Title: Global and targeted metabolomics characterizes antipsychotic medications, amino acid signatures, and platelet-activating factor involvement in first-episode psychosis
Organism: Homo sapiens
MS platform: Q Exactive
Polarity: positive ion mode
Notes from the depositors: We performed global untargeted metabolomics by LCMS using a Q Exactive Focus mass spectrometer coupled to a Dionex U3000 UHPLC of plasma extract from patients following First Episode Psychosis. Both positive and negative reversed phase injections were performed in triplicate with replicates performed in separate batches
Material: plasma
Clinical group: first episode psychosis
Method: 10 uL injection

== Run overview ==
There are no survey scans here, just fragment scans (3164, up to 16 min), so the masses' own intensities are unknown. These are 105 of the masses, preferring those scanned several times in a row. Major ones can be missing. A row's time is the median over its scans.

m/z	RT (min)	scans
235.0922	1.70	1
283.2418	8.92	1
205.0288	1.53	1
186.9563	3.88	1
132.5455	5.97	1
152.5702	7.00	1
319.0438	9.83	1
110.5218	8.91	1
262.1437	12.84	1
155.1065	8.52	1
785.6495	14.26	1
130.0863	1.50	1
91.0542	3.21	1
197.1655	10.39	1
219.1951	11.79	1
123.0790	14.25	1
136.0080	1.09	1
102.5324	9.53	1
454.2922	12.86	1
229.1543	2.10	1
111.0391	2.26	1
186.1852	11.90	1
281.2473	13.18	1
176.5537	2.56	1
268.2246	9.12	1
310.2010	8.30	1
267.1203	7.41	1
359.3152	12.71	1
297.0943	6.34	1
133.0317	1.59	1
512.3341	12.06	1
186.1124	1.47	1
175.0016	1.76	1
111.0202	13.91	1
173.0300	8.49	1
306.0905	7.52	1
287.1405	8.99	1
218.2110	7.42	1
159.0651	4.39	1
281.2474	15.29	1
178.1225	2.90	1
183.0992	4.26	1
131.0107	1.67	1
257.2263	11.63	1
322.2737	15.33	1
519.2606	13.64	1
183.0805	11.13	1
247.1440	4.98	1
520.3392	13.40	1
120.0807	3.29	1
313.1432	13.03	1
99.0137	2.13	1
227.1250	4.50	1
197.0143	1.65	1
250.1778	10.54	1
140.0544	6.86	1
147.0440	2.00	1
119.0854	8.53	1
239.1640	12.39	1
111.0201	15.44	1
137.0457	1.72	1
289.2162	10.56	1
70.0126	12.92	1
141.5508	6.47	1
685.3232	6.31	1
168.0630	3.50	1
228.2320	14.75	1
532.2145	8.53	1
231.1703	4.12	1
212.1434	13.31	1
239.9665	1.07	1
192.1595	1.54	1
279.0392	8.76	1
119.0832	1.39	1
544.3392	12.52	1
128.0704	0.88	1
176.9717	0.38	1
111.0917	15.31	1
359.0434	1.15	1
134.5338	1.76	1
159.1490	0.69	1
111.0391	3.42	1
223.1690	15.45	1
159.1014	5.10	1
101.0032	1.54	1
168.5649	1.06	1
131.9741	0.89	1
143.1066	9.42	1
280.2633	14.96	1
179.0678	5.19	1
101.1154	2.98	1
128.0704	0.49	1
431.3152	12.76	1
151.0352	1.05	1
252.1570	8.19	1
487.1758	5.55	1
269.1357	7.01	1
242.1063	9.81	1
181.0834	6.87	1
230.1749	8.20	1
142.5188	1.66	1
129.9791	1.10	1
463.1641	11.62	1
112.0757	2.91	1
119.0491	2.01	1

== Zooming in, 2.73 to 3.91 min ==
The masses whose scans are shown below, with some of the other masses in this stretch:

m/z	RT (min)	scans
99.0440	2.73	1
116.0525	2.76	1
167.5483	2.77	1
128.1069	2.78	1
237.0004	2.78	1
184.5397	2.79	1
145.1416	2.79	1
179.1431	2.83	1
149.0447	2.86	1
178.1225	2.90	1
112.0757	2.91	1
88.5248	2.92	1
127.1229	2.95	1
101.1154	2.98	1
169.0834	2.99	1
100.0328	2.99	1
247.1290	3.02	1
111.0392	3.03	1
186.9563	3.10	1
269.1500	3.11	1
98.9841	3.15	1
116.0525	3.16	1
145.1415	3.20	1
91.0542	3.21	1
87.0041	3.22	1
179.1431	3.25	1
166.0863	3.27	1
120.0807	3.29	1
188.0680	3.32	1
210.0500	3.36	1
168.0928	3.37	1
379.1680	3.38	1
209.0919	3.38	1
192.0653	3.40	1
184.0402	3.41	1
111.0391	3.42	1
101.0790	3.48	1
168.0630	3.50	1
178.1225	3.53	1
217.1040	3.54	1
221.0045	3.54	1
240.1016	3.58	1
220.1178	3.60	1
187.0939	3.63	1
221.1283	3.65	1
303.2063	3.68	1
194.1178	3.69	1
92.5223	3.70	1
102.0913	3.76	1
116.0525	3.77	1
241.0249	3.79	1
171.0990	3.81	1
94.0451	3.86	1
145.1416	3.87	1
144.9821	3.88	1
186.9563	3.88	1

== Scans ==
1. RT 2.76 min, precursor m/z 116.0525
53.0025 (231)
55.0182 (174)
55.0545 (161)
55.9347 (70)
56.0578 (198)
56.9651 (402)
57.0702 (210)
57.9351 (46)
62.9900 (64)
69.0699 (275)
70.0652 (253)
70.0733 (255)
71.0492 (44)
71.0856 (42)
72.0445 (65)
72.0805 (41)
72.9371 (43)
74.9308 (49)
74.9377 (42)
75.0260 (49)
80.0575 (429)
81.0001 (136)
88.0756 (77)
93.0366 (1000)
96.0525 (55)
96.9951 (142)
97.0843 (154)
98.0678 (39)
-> Ion formula probably C5H10NS+. The call may need more than this one scan.

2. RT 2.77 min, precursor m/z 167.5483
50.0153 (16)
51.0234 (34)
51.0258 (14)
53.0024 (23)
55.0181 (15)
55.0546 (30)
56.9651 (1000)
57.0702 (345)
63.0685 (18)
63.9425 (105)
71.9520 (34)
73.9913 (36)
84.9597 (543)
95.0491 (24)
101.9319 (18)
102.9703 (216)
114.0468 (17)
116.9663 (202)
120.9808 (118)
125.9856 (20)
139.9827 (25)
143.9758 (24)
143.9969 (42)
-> Likely inorganic or metal-containing ion. Confidence 0.80.

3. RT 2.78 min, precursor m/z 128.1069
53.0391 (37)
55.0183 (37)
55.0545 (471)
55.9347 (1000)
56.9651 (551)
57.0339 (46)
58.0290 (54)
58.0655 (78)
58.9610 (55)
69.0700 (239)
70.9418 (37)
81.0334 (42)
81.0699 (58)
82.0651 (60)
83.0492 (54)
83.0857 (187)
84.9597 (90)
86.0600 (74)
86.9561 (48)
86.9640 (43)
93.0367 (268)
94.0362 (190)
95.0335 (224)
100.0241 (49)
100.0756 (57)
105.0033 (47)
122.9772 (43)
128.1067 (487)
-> Precursor loses CH3NO to 83.0857. Ion formula C7H14NO+; adduct and structure open. Much of the strong signal is not assigned to this ion.

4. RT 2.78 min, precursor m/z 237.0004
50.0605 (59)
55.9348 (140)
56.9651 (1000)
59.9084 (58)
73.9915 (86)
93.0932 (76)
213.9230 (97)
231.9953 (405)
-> Likely inorganic or metal-containing ion. Confidence 0.80.

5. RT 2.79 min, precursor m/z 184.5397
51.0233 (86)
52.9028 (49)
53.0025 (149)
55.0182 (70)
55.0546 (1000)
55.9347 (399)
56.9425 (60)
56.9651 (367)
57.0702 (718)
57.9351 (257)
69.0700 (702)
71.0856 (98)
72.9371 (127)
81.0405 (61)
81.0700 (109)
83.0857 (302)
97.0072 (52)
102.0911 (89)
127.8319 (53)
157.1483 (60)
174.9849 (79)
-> Formula: undetermined. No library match.

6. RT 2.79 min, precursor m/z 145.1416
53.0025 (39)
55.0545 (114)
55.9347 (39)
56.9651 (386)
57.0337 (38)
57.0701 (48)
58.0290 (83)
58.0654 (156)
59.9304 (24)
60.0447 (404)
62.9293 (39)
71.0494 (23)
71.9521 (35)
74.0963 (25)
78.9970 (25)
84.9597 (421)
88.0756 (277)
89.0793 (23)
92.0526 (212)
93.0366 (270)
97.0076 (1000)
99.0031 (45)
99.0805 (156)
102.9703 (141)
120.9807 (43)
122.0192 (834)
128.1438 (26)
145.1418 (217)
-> Formula: undetermined. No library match.

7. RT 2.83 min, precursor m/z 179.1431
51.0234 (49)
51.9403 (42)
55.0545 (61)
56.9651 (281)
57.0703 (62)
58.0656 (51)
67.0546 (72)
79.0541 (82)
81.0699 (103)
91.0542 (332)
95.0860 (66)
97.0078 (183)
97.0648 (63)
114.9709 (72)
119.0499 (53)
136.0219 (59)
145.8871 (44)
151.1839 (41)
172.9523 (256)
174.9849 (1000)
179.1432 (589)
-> Ion formula probably C12H19O+. Much of the strong signal is not assigned to this ion.

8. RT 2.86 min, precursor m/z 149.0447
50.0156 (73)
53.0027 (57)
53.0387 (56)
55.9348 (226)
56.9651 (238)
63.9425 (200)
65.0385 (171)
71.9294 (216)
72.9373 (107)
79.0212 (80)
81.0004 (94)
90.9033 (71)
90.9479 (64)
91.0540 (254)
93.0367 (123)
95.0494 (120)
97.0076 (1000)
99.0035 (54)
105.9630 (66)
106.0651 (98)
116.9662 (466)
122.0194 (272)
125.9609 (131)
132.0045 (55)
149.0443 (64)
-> Fragments with one fitting formula: 95.0494 C6H7O+. Formula: undetermined. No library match.

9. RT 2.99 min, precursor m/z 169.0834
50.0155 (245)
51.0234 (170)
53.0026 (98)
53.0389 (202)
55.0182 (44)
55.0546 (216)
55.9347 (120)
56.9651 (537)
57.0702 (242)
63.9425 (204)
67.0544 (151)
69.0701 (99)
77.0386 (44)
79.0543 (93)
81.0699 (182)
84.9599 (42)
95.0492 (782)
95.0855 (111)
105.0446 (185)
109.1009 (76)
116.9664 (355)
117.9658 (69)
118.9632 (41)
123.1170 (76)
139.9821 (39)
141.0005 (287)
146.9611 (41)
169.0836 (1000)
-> Fragments with one fitting formula: 69.0701 C5H9+, 57.0702 C4H9+, 55.0546 C4H7+. Formula: undetermined. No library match.

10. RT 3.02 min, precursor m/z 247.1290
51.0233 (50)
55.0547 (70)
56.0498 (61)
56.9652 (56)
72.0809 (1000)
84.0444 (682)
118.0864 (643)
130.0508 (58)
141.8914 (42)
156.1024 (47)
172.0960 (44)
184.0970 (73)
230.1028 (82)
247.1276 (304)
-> Precursor loses C5H7NO3 to 118.0864. [M+H]+ of C10H18N2O5, probably gamma-glutamylvaline, CC(C)C(NC(=O)CCC(N)C(=O)O)C(=O)O. Confidence 0.71.
Candidates for C10H18N2O5 [M+H]+, with the chance of each:
  0.71 gamma-glutamylvaline, CC(C)C(NC(=O)CCC(N)C(=O)O)C(=O)O
  0.04 2-amino-5-[[(1S)-1-carboxybutyl]amino]-5-oxopentanoic acid, CCCC(NC(=O)CCC(N)C(=O)O)C(=O)O
  0.25 none of these

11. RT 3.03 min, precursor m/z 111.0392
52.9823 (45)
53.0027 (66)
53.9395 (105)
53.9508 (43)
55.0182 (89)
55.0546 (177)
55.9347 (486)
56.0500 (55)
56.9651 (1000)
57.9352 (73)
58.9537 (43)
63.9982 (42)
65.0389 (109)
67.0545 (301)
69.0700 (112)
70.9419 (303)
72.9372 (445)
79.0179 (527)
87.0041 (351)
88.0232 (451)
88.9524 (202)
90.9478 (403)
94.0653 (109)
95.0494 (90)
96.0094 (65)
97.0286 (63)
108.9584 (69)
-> Formula: undetermined. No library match.

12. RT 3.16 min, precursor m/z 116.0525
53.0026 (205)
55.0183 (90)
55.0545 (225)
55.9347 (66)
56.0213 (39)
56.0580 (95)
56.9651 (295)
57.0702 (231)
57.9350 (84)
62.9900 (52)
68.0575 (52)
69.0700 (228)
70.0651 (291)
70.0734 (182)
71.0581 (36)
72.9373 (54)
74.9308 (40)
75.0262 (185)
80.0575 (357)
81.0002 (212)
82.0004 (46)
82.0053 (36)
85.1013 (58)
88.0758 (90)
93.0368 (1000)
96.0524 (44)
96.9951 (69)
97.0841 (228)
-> Ion formula probably C5H10NS+. The call may need more than this one scan.

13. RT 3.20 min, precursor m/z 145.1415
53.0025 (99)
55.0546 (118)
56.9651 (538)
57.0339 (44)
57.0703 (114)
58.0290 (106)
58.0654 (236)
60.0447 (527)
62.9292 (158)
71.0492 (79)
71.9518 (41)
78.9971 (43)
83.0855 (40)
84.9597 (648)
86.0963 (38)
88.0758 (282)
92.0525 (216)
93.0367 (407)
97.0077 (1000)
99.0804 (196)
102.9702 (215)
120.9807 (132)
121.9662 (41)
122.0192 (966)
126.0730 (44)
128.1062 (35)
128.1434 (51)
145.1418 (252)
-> Formula: undetermined. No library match.

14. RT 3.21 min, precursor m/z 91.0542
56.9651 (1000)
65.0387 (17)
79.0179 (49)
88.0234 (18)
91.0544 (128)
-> Ion formula probably C7H7+. Possibly formed in the source. Much of the strong signal is not assigned to this ion.

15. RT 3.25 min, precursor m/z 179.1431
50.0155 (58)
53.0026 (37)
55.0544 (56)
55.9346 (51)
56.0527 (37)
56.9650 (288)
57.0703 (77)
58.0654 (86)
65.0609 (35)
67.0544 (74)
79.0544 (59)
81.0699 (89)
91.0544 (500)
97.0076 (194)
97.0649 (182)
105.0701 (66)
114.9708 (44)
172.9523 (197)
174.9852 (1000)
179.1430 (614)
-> Ion formula probably C12H19O+. Much of the strong signal is not assigned to this ion.

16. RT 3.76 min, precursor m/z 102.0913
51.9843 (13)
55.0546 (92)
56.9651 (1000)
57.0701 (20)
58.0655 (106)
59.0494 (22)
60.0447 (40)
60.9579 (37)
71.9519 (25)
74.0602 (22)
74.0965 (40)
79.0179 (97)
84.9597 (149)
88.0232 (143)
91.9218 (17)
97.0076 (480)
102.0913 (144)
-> Ion formula probably C5H12NO+. Much of the strong signal is not assigned to this ion.

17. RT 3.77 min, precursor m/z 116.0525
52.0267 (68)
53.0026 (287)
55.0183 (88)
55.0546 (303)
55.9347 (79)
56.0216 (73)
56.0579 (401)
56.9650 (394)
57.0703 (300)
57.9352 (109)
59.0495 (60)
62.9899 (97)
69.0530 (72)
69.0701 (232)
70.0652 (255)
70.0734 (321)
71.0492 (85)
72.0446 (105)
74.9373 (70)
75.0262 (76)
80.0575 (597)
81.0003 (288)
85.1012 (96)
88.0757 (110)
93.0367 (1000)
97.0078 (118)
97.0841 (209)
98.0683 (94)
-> Ion formula probably C5H10NS+. The call may need more than this one scan.

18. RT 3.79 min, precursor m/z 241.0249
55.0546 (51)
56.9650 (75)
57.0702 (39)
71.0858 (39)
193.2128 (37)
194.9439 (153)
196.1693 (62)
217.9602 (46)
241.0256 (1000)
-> Fragments with one fitting formula: 55.0546 C4H7+. Formula: undetermined. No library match.

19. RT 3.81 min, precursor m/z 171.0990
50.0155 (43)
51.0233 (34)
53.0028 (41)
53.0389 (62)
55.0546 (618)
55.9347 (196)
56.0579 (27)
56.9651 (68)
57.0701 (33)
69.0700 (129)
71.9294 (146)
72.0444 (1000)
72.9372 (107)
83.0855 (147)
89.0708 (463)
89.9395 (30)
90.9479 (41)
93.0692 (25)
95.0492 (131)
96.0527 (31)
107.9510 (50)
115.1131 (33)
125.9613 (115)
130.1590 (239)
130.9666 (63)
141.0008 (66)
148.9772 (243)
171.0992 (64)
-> Formula: undetermined. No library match.

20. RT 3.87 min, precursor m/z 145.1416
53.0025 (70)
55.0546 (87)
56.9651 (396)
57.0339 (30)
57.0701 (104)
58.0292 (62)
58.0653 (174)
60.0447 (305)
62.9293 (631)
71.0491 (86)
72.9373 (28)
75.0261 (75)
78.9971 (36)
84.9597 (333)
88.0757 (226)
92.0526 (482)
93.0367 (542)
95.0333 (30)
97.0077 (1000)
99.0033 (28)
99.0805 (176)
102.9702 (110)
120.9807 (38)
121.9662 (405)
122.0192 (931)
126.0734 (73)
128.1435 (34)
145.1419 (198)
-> Ion formula probably C8H18NO+. What was isolated is the M+1 isotope of that ion.

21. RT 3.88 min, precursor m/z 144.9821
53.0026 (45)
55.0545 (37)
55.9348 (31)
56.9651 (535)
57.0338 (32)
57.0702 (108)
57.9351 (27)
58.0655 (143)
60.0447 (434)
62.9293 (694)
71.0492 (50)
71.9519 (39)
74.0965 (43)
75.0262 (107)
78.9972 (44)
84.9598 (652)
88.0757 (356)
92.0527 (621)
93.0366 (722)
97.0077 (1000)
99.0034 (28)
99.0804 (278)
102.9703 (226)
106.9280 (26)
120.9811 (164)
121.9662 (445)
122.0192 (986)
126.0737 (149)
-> Formula: undetermined. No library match.

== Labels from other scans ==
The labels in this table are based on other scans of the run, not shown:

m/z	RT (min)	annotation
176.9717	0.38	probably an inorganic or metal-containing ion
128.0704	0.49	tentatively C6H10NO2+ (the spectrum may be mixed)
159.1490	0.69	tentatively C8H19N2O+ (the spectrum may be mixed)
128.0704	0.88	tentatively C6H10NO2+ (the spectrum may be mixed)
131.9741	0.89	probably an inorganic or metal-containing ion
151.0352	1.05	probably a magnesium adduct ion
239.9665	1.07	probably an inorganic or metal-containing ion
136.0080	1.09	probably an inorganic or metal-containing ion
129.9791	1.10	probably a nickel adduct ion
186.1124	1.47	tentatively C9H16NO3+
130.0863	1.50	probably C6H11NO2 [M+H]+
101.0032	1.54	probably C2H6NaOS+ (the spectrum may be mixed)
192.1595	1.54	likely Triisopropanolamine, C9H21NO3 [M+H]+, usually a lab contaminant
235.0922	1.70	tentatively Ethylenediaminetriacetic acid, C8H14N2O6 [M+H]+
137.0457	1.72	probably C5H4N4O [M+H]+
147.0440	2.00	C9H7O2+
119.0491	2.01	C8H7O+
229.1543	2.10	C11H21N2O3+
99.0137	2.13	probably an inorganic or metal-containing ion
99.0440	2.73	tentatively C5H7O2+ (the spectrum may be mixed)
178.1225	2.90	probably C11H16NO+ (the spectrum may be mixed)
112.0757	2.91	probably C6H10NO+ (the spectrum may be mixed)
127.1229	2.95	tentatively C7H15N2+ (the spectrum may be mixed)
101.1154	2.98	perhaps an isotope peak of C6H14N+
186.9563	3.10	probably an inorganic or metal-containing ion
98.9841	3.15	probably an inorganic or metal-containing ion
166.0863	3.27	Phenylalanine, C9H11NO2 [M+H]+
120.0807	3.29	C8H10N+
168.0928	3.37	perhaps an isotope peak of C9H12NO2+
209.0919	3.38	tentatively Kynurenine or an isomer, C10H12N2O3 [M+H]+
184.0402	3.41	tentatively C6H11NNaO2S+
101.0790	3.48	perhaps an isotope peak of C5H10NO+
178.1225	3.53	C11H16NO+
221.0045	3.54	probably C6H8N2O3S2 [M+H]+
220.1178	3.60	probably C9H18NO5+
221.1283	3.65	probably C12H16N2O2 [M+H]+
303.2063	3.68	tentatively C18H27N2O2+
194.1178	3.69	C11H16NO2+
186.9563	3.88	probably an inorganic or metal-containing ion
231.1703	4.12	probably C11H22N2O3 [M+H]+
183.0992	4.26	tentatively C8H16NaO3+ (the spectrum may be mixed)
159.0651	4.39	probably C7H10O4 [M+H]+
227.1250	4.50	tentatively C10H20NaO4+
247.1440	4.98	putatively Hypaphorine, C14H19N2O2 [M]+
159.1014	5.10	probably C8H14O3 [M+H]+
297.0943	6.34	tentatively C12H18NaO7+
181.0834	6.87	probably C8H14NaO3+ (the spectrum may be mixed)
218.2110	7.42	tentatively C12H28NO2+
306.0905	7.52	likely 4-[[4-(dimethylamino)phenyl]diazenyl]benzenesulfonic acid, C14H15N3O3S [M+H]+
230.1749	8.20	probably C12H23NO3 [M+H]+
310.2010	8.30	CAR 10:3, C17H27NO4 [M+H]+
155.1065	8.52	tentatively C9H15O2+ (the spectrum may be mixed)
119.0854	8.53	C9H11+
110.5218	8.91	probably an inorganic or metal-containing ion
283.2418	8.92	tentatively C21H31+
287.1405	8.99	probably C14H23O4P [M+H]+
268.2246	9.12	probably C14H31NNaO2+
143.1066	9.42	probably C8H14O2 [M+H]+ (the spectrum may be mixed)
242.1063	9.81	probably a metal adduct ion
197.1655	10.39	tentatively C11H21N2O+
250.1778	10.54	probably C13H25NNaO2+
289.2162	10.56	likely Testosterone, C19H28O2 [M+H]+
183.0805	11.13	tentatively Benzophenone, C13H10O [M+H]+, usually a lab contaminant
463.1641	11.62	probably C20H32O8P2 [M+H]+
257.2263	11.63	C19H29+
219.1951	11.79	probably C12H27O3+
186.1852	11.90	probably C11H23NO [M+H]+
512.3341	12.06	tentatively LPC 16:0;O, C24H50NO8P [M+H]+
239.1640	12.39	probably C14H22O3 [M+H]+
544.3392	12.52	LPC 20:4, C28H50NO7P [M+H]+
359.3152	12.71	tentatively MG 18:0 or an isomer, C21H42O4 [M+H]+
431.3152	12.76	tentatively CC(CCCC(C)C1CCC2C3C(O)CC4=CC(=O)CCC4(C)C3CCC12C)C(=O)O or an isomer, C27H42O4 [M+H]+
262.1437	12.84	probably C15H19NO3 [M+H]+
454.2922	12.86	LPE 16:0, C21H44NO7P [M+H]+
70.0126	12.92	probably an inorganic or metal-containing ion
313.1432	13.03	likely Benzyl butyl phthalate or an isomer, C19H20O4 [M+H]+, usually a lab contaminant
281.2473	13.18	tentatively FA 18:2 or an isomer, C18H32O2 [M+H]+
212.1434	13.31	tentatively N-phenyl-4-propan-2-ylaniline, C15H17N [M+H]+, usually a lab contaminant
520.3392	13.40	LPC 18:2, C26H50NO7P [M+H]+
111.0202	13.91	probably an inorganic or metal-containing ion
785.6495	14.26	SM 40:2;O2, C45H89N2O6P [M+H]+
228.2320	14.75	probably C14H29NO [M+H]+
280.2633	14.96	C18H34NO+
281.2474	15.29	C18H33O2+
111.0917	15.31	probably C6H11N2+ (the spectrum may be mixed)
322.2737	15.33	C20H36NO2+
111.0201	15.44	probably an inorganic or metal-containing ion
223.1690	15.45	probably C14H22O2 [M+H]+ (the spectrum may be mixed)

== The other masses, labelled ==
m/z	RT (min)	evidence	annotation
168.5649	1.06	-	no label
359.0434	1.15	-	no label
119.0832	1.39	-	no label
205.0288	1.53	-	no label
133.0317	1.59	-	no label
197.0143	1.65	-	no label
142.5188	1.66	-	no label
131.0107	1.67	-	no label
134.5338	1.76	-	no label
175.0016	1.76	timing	probably [M+K]+ of the molecule that gives 137.0457 (C5H4N4O)
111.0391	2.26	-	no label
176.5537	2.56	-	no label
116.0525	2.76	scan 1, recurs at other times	tentatively C5H10NS+ (perhaps background, or a peak's tail)
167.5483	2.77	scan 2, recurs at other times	probably an inorganic or metal-containing ion (perhaps background, or a peak's tail)
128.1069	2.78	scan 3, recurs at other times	probably C7H14NO+ (the spectrum may be mixed) (perhaps background, or a peak's tail)
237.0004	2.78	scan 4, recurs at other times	probably an inorganic or metal-containing ion (perhaps background, or a peak's tail)
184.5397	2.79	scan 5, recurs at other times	no label (perhaps background, or a peak's tail)
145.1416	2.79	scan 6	no label
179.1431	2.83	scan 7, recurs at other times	tentatively C12H19O+ (the spectrum may be mixed) (perhaps background, or a peak's tail)
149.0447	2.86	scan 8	no label
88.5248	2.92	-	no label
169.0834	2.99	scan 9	no label
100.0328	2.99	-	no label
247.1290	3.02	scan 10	likely gamma-glutamylvaline, C10H18N2O5 [M+H]+
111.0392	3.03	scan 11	no label
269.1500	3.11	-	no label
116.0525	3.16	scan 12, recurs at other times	tentatively C5H10NS+ (perhaps background, or a peak's tail)
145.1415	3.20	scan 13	no label
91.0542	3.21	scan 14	tentatively C7H7+ (the spectrum may be mixed)
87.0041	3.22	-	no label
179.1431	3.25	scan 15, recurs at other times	tentatively C12H19O+ (the spectrum may be mixed) (perhaps background, or a peak's tail)
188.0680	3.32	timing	probably [M+Na]+ of the molecule that gives 166.0863 (Phenylalanine)
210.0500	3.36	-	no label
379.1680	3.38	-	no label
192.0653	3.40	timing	probably [M+H-NH3]+ of the molecule that gives 209.0919 (tentatively Kynurenine or an isomer)
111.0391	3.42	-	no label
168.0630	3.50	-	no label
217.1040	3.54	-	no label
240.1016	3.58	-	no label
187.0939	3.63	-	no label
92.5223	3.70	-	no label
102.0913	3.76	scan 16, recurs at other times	tentatively C5H12NO+ (the spectrum may be mixed) (perhaps background, or a peak's tail)
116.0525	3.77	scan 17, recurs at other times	tentatively C5H10NS+ (perhaps background, or a peak's tail)
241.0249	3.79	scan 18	no label
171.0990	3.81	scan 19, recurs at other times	no label (perhaps background, or a peak's tail)
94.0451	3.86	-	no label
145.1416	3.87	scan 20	perhaps an isotope peak of C8H18NO+
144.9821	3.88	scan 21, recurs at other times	no label (perhaps background, or a peak's tail)
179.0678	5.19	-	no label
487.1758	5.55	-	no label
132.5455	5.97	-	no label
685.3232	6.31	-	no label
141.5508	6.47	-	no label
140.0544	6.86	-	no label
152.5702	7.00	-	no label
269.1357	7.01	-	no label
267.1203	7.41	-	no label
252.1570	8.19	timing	probably [M+Na]+ of the molecule that gives 230.1749 (C12H23NO3)
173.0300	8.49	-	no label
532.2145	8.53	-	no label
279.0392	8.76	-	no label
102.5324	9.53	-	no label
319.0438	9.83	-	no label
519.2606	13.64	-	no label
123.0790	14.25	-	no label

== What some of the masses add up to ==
- At 1.72 min, 2 masses probably come from one molecule, C5H4N4O: 137.0457 [M+H]+ and 175.0016 [M+K]+.
- At 3.27 min, 2 masses probably come from one molecule, Phenylalanine (C9H11NO2): 166.0863 [M+H]+ and 188.0680 [M+Na]+.
- At 3.38 min, 2 masses probably come from one molecule, tentatively Kynurenine or an isomer (C10H12N2O3): 209.0919 [M+H]+ and 192.0653 [M+H-NH3]+.
- At 8.20 min, 2 masses probably come from one molecule, C12H23NO3: 230.1749 [M+H]+ and 252.1570 [M+Na]+.